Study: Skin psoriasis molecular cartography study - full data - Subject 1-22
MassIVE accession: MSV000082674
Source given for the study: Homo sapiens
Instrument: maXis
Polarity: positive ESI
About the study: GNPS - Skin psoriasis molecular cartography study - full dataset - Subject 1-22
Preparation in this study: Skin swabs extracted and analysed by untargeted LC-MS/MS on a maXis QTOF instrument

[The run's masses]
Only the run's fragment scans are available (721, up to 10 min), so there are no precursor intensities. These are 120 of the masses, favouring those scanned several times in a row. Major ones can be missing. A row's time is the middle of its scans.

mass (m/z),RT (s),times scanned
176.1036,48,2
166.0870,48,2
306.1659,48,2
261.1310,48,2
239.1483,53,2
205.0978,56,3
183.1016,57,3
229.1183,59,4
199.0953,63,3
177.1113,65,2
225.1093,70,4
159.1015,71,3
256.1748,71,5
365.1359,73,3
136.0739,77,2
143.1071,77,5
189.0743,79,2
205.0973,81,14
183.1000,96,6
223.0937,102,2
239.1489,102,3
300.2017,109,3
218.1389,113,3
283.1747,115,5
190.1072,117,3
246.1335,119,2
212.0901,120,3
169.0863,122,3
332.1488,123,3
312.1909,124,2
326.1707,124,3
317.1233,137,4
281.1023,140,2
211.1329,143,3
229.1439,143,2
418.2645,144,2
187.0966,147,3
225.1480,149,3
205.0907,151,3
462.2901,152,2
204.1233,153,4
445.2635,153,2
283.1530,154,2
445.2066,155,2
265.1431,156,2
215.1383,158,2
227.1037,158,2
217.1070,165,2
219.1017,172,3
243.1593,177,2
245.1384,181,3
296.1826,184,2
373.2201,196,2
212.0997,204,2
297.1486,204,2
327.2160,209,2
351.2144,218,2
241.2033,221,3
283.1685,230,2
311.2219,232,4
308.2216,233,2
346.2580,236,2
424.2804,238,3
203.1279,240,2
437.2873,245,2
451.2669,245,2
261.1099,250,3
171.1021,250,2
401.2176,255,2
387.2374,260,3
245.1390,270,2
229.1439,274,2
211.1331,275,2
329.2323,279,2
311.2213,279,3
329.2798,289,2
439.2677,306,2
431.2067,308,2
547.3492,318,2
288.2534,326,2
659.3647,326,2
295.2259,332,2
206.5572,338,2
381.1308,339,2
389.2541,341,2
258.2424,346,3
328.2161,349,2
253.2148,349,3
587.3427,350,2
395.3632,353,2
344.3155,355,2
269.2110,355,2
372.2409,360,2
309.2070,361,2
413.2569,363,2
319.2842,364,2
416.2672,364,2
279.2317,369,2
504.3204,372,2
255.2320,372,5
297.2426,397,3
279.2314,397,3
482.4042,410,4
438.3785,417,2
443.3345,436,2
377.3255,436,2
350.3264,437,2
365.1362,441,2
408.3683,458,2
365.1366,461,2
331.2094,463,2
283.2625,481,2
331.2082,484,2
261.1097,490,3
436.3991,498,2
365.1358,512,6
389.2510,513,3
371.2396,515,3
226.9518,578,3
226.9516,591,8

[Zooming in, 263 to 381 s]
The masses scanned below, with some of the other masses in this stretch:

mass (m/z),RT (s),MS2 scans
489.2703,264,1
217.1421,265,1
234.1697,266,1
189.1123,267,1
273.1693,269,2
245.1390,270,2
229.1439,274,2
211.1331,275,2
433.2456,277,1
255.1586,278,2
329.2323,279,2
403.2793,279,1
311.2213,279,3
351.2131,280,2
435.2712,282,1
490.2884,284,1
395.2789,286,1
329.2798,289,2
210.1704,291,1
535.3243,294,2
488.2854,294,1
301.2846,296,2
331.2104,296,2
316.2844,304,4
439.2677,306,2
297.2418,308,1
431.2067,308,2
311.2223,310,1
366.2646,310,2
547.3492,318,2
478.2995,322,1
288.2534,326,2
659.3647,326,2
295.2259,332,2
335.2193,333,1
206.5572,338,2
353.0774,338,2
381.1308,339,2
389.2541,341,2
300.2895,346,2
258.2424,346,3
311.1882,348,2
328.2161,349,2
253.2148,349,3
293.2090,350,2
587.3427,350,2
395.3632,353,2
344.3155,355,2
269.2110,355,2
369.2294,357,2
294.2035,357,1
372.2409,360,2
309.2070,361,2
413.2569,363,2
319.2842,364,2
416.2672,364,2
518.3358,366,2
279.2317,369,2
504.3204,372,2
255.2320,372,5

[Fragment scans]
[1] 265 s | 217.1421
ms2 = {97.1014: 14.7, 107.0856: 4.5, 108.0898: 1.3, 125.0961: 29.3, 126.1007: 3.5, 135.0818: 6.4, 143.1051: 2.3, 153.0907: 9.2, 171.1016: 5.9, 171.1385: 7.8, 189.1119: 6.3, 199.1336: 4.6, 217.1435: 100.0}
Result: Ion formula C11H21O4+; adduct and structure open.
Peaks:
- 217.1435: C11H21O4+ (precursor)
- 199.1336: C11H19O3+ loss of H2O
- 189.1119: C9H17O4+ loss of C2H4
- 171.1385: C10H19O2+ loss of CH2O2
- 171.1016: C9H15O3+ loss of C2H6O
- 153.0907: C9H13O2+
- 125.0961: C8H13O+ loss of C3H8O3
- 107.0856: C8H11+
- 97.1014: C7H13+ loss of C4H8O4

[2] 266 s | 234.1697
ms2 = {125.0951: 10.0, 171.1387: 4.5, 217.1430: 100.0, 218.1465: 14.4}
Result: Ion formula C11H24NO4+; adduct and structure open.
Peaks:
- 217.1430: C11H21O4+ loss of NH3
- 171.1387: C10H19O2+ loss of CH5NO2
- 125.0951: C8H13O+

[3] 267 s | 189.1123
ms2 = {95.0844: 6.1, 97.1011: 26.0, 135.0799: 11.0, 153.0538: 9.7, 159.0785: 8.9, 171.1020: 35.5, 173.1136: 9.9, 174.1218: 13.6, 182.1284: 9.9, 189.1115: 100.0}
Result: Ion C9H17O4+, likely [M+H]+ of C9H16O4; structure open.
Candidates for C9H16O4 [M+H]+, with the chance of each:
- Azelaic acid, O=C(O)CCCCCCCC(=O)O (0.38)
- none of these (0.62)
Peaks:
- 189.1115: C9H17O4+ (precursor)
- 171.1020: C9H15O3+ loss of H2O
- 135.0799: C9H11O+ loss of 3 H2O
- 97.1011: C7H13+ loss of C2H4O4
- 95.0844: C7H11+ loss of C2H6O4

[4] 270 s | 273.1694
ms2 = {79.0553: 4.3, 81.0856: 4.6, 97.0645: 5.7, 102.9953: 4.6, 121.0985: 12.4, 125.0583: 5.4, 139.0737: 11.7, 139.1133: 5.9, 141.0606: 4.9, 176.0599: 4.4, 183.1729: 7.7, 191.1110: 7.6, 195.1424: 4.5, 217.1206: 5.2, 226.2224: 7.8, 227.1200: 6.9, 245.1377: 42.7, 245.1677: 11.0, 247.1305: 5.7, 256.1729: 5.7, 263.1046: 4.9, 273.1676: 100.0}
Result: Tentative composition C14H25O5+. A better scan would help confirm this.

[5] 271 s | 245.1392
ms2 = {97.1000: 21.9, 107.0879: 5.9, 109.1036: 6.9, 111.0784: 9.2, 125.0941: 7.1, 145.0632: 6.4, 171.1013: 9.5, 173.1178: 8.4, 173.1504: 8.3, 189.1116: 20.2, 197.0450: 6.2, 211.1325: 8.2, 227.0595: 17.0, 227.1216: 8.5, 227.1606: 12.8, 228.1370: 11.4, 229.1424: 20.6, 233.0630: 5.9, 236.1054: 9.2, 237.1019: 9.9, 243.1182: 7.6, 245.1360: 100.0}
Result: Tentative composition C12H21O5+. A better scan would help confirm this.

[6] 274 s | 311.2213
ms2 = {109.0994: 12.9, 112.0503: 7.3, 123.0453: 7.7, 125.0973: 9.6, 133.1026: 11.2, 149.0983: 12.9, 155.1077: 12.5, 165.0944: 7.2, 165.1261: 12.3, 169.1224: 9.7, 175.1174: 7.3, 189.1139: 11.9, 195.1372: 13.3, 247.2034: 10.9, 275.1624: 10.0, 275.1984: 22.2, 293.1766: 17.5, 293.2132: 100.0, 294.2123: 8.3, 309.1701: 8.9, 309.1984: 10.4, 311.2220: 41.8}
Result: Tentative composition C18H31O4+. A better scan would help confirm this.

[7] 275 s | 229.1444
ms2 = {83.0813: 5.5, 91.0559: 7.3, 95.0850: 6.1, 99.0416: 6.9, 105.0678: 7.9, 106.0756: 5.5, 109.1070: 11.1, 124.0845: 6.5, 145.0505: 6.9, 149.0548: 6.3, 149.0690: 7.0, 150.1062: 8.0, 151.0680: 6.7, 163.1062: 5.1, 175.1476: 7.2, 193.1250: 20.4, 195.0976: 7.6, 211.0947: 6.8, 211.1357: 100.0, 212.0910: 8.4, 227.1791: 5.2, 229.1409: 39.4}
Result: Tentative composition C12H21O4+. A better scan would help confirm this.

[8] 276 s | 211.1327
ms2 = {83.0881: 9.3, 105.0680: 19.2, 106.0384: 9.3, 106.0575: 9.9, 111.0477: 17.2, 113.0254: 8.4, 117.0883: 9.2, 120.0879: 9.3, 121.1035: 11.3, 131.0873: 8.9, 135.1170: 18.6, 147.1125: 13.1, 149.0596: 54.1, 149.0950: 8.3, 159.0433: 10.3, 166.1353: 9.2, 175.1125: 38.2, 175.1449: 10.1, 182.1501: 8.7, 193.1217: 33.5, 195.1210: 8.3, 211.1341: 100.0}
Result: Ion formula C12H19O3+; adduct and structure open.

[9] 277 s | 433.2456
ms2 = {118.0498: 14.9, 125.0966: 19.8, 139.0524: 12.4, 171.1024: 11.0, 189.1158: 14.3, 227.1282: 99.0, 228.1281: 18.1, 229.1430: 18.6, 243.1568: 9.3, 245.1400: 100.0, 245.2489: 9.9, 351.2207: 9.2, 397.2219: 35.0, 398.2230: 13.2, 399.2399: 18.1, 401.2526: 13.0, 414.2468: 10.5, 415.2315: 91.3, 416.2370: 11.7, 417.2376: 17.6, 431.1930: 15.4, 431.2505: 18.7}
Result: Tentative composition C21H37O9+.
Peaks:
- 415.2315: C21H35O8+ loss of H2O
- 397.2219: C21H33O7+ loss of 2 H2O
- 245.2489: C15H33O2+ loss of C6H4O7
- 245.1400: C12H21O5+ loss of C9H16O4
- 229.1430: C12H21O4+
- 227.1282: C12H19O4+
- 171.1024: C9H15O3+
- 125.0966: C8H13O+

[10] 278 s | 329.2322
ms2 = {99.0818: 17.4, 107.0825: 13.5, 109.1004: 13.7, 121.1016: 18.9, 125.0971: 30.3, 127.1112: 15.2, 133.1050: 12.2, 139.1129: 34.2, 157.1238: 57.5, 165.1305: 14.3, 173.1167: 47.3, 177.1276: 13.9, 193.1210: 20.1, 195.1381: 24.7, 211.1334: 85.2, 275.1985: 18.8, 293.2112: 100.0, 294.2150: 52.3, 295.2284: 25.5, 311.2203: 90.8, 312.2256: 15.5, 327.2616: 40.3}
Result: Ion C18H33O5+, likely [M+H]+ of C18H32O5; structure open.
Peaks:
- 311.2203: C18H31O4+ loss of H2O
- 293.2112: C18H29O3+ loss of 2 H2O
- 275.1985: C18H27O2+ loss of 3 H2O
- 211.1334: C12H19O3+ loss of C6H14O2
- 195.1381: C12H19O2+ loss of C6H14O3
- 177.1276: C12H17O+
- 173.1167: C9H17O3+ loss of C9H16O2
- 127.1112: C8H15O+
- 125.0971: C8H13O+
- 121.1016: C9H13+
- 109.1004: C8H13+

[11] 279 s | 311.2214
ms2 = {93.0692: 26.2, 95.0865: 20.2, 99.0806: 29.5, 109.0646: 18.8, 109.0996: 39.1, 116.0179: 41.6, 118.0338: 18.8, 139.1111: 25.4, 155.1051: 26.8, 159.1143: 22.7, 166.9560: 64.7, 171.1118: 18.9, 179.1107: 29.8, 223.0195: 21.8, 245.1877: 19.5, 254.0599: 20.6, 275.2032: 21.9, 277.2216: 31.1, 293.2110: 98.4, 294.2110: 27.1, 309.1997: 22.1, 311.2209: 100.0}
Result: Comes out with scan 10, and the two masses fit one molecule, C18H32O5, as [M+H]+ there and [M+H-H2O]+ here. The ion is then C18H31O4+.

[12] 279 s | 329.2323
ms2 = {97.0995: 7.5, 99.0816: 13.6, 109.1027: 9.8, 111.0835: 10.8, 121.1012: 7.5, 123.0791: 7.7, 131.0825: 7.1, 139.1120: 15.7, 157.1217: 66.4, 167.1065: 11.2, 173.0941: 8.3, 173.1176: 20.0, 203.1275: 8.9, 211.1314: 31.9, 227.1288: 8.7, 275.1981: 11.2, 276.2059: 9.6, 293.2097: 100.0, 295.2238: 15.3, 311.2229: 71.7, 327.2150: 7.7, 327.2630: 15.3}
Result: Ion C18H33O5+, likely [M+H]+ of C18H32O5; structure open.
Peaks:
- 311.2229: C18H31O4+ loss of H2O
- 293.2097: C18H29O3+ loss of 2 H2O
- 275.1981: C18H27O2+ loss of 3 H2O
- 227.1288: C12H19O4+ loss of C6H14O
- 211.1314: C12H19O3+ loss of C6H14O2
- 203.1275: C10H19O4+ loss of C8H14O
- 173.1176: C9H17O3+ loss of C9H16O2
- 167.1065: C10H15O2+ loss of C8H18O3
- 157.1217: C9H17O2+ loss of C9H16O3
- 139.1120: C9H15O+ loss of C9H18O4
- 123.0791: C8H11O+
- 121.1012: C9H13+
- 99.0816: C6H11O+

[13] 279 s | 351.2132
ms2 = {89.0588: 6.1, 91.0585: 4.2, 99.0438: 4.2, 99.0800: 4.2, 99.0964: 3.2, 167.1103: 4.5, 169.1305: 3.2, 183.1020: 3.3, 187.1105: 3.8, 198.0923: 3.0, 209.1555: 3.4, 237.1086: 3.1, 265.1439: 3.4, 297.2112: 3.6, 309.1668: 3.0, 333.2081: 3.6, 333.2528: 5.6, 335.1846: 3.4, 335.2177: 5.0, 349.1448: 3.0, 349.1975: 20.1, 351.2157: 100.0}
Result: Appears at about the same time as scan 10, and the two masses fit one molecule, C18H32O5, as [M+H]+ there and [M+Na]+ here. Without that clue: Tentative composition C20H31O5+. A better scan would help confirm this.

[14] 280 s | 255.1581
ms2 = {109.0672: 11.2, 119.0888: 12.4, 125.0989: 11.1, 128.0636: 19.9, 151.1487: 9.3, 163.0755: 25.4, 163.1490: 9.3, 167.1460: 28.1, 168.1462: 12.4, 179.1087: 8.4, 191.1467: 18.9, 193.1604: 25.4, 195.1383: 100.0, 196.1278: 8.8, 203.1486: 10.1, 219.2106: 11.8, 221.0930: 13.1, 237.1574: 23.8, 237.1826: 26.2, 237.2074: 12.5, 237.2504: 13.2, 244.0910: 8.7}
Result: Neutral losses: C2H4O2 to 195.1383. By mass alone: 163.1490 C12H19+, 151.1487 C11H19+.

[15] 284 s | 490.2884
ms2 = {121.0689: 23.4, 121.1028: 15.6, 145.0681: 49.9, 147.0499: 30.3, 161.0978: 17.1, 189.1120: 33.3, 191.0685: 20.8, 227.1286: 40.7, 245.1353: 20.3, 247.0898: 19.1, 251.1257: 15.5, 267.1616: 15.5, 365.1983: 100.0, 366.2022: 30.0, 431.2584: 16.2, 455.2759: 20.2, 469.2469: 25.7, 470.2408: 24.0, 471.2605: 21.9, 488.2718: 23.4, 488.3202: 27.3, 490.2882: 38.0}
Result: Unknown.

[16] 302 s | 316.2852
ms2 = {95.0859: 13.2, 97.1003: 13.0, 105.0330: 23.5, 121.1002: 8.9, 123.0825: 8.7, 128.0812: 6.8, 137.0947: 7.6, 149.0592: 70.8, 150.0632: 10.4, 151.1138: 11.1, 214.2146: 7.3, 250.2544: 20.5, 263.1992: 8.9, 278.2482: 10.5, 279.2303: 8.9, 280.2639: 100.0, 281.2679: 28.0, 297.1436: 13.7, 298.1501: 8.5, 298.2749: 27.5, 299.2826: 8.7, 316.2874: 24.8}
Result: Ion formula C18H38NO3+; adduct and structure open.
Peaks:
- 316.2874: C18H38NO3+ (precursor)
- 298.2749: C18H36NO2+ loss of H2O
- 280.2639: C18H34NO+ loss of 2 H2O
- 250.2544: C17H32N+
- 121.1002: C9H13+
- 97.1003: C7H13+
- 95.0859: C7H11+

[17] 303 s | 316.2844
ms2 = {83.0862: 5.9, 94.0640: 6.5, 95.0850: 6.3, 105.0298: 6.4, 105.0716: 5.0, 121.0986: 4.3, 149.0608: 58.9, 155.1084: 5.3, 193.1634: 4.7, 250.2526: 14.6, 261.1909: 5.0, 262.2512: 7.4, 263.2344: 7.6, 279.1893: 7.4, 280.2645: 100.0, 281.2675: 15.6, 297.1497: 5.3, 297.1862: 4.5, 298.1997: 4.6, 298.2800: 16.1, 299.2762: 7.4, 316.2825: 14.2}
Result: Ion formula C18H38NO3+; adduct and structure open.
Candidates for C18H34O3 [M+NH4]+, with the chance of each:
- FA 18:1+1O, CCCCCCCCC1OC1CCCCCCCC(=O)O (0.26)
- none of these (0.74)
Peaks:
- 316.2825: C18H38NO3+ (precursor)
- 280.2645: C18H34NO+ loss of 2 H2O
- 262.2512: C18H32N+ loss of 3 H2O
- 250.2526: C17H32N+
- 95.0850: C7H11+
- 94.0640: C6H8N+
- 83.0862: C6H11+

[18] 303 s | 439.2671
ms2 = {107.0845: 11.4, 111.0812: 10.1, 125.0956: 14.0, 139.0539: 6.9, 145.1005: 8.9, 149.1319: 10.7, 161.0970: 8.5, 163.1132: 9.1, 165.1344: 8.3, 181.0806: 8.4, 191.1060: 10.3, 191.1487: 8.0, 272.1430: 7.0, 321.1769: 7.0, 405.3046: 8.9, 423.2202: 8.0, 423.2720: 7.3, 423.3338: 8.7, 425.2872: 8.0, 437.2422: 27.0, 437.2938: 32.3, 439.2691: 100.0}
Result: By mass alone: 149.1319 C11H17+, 111.0812 C7H11O+.

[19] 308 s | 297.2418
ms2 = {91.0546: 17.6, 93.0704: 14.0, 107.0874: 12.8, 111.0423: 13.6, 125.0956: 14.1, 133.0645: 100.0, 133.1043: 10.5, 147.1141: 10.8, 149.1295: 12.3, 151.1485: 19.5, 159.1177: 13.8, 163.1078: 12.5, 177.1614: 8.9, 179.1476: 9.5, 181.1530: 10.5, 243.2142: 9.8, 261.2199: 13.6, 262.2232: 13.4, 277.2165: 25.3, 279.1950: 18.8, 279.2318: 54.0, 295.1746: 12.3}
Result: Ion formula C18H33O3+; adduct and structure open.
Peaks:
- 279.2318: C18H31O2+ loss of H2O
- 261.2199: C18H29O+ loss of 2 H2O
- 159.1177: C12H15+
- 151.1485: C11H19+ loss of C7H14O3
- 133.0645: C9H9O+
- 125.0956: C8H13O+ loss of C10H20O2
- 93.0704: C7H9+
- 91.0546: C7H7+

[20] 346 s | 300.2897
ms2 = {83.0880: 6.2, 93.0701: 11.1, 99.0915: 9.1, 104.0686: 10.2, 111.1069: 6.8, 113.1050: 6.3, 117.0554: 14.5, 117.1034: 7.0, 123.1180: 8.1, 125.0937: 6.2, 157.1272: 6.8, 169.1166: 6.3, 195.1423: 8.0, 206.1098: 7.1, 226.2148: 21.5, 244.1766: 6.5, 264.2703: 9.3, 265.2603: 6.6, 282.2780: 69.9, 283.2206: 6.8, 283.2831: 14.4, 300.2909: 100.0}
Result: Ion formula C18H38NO2+; adduct and structure open.
Peaks:
- 300.2909: C18H38NO2+ (precursor)
- 282.2780: C18H36NO+ loss of H2O
- 264.2703: C18H34N+ loss of 2 H2O
- 226.2148: C14H28NO+ loss of C4H10O
- 93.0701: C7H9+

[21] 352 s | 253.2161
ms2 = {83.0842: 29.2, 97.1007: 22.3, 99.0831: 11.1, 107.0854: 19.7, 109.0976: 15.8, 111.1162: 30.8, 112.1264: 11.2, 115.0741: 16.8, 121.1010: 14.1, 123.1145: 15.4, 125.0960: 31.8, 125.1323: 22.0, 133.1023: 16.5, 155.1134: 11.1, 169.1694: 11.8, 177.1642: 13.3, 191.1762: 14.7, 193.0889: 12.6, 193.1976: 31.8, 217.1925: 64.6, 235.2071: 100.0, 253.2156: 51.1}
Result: Ion formula C16H29O2+; adduct and structure open.
Peaks:
- 253.2156: C16H29O2+ (precursor)
- 235.2071: C16H27O+ loss of H2O
- 177.1642: C13H21+ loss of C3H8O2
- 133.1023: C10H13+
- 125.1323: C9H17+ loss of C7H12O2
- 125.0960: C8H13O+ loss of C8H16O
- 121.1010: C9H13+ loss of C7H16O2
- 115.0741: C6H11O2+ loss of C10H18
- 111.1162: C8H15+ loss of C8H14O2
- 107.0854: C8H11+ loss of C8H18O2
- 97.1007: C7H13+ loss of C9H16O2
- 83.0842: C6H11+ loss of C10H18O2

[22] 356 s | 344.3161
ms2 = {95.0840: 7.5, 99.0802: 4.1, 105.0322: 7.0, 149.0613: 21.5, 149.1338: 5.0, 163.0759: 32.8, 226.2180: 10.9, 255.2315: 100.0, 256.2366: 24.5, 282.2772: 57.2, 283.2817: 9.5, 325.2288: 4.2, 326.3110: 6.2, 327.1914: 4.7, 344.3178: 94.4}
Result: Ion C20H42NO3+, likely [M+H]+ of C20H41NO3; structure open.
Peaks:
- 344.3178: C20H42NO3+ (precursor)
- 282.2772: C18H36NO+ loss of C2H6O2
- 255.2315: C16H31O2+ loss of C4H11NO
- 226.2180: C14H28NO+ loss of C6H14O2
- 99.0802: C6H11O+

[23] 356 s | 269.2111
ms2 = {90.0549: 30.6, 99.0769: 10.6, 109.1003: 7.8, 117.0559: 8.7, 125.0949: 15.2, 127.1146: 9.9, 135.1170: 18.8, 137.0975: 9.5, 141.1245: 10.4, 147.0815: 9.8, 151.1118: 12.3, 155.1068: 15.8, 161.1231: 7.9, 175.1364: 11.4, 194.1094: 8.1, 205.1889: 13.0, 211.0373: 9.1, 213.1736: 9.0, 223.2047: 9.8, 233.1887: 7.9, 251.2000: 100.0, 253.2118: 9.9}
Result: Ion formula C16H29O3+; adduct and structure open.
Peaks:
- 251.2000: C16H27O2+ loss of H2O
- 233.1887: C16H25O+ loss of 2 H2O
- 223.2047: C15H27O+ loss of CH2O2
- 155.1068: C9H15O2+ loss of C7H14O
- 151.1118: C10H15O+ loss of C6H14O2
- 147.0815: C10H11O+
- 135.1170: C10H15+ loss of C6H14O3
- 125.0949: C8H13O+ loss of C8H16O2
- 109.1003: C8H13+ loss of C8H16O3

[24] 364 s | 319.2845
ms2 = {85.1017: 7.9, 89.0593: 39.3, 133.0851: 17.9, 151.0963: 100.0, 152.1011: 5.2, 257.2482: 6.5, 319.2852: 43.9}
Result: Ion formula C18H39O4+; adduct and structure open.
Peaks:
- 319.2852: C18H39O4+ (precursor)
- 257.2482: C16H33O2+ loss of C2H6O2
- 151.0963: C6H15O4+ loss of C12H24
- 85.1017: C6H13+

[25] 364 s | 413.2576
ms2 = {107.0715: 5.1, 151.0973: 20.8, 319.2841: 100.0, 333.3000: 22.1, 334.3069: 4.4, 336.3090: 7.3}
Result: Ion C19H41O7S+, likely [M+H]+ of C19H40O7S; structure open.
Candidates for C19H40O7S [M+H]+, with the chance of each:
- 2-[2-(2-tridecoxyethoxy)ethoxy]ethyl hydrogen sulfate, CCCCCCCCCCCCCOCCOCCOCCOS(=O)(=O)O (0.48)
- none of these (0.52)
Peaks:
- 333.3000: C19H41O4+ loss of SO3
- 319.2841: C18H39O4+ loss of CH2O3S
- 151.0973: C6H15O4+

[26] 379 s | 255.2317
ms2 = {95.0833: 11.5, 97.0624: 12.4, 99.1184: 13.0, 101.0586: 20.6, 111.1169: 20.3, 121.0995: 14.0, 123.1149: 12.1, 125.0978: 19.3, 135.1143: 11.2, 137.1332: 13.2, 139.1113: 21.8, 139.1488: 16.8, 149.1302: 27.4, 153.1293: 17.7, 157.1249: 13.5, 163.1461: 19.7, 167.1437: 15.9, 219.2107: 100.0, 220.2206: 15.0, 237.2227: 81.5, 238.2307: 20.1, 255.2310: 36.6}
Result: Ion formula C16H31O2+; adduct and structure open.
Peaks:
- 255.2310: C16H31O2+ (precursor)
- 237.2227: C16H29O+ loss of H2O
- 219.2107: C16H27+ loss of 2 H2O
- 167.1437: C11H19O+ loss of C5H12O
- 139.1488: C10H19+ loss of C6H12O2
- 139.1113: C9H15O+ loss of C7H16O
- 137.1332: C10H17+ loss of C6H14O2
- 111.1169: C8H15+ loss of C8H16O2
- 101.0586: C5H9O2+ loss of C11H22

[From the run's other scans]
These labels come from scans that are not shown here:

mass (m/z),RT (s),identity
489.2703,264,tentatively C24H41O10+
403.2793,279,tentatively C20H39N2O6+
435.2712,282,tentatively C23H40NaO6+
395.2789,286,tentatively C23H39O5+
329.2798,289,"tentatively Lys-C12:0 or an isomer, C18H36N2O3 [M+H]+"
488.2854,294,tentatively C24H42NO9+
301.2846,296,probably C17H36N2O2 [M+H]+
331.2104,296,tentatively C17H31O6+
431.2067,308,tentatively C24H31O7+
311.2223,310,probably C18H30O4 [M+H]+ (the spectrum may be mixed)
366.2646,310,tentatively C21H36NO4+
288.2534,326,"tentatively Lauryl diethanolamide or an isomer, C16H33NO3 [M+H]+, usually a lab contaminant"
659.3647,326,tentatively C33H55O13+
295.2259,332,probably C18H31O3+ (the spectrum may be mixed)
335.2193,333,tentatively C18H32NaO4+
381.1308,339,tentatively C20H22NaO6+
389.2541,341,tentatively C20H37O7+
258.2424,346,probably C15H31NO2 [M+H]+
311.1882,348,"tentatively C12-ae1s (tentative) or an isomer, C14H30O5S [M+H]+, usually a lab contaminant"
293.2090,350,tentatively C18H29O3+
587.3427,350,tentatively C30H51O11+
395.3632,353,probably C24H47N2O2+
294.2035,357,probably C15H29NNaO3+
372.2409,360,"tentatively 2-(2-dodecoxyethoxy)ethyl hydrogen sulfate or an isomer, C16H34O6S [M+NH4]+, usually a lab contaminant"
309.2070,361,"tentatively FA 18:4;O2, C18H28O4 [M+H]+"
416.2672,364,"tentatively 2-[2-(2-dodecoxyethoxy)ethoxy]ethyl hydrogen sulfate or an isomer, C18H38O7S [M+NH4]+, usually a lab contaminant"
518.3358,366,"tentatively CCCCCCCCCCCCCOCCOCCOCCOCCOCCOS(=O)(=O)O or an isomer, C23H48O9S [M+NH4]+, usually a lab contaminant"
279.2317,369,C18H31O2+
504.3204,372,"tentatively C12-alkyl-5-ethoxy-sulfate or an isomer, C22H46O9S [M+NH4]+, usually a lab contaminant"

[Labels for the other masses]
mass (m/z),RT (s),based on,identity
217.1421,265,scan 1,C11H21O4+
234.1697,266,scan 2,C11H24NO4+
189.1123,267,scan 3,probably C9H16O4 [M+H]+
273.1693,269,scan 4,tentatively C14H25O5+
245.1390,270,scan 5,tentatively C12H21O5+
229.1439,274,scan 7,tentatively C12H21O4+
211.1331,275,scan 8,probably C12H19O3+
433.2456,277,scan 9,tentatively C21H37O9+
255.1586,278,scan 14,no label
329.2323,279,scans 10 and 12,probably C18H32O5 [M+H]+
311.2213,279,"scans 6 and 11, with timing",probably [M+H-H2O]+ of the molecule that gives 329.2323 (C18H32O5)
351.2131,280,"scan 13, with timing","tentatively C20H31O5+, though it may just be [M+Na]+ of the molecule that gives 329.2323 (C18H32O5)"
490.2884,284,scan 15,no label
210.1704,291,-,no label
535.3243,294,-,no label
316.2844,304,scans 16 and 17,C18H38NO3+
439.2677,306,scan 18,no label
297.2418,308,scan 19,C18H33O3+
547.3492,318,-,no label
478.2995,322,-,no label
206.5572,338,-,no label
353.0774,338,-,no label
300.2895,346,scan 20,C18H38NO2+
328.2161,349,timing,"probably [M+NH4]+ of the molecule that gives 311.1882 (tentatively C12-ae1s (tentative) or an isomer), usually a lab contaminant"
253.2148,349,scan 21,C16H29O2+
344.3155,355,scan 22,probably C20H41NO3 [M+H]+
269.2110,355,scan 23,C16H29O3+
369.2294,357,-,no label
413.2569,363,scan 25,probably C19H40O7S [M+H]+
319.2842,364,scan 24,C18H39O4+
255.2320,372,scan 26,C16H31O2+

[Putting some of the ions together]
- At 279 s, 2 masses probably come from one molecule, C18H32O5: 329.2323 [M+H]+ and 311.2213 [M+H-H2O]+.
- At 348 s, 2 masses probably come from one molecule, tentatively C12-ae1s (tentative) or an isomer (C14H30O5S), usually a lab contaminant: 311.1882 [M+H]+ and 328.2161 [M+NH4]+.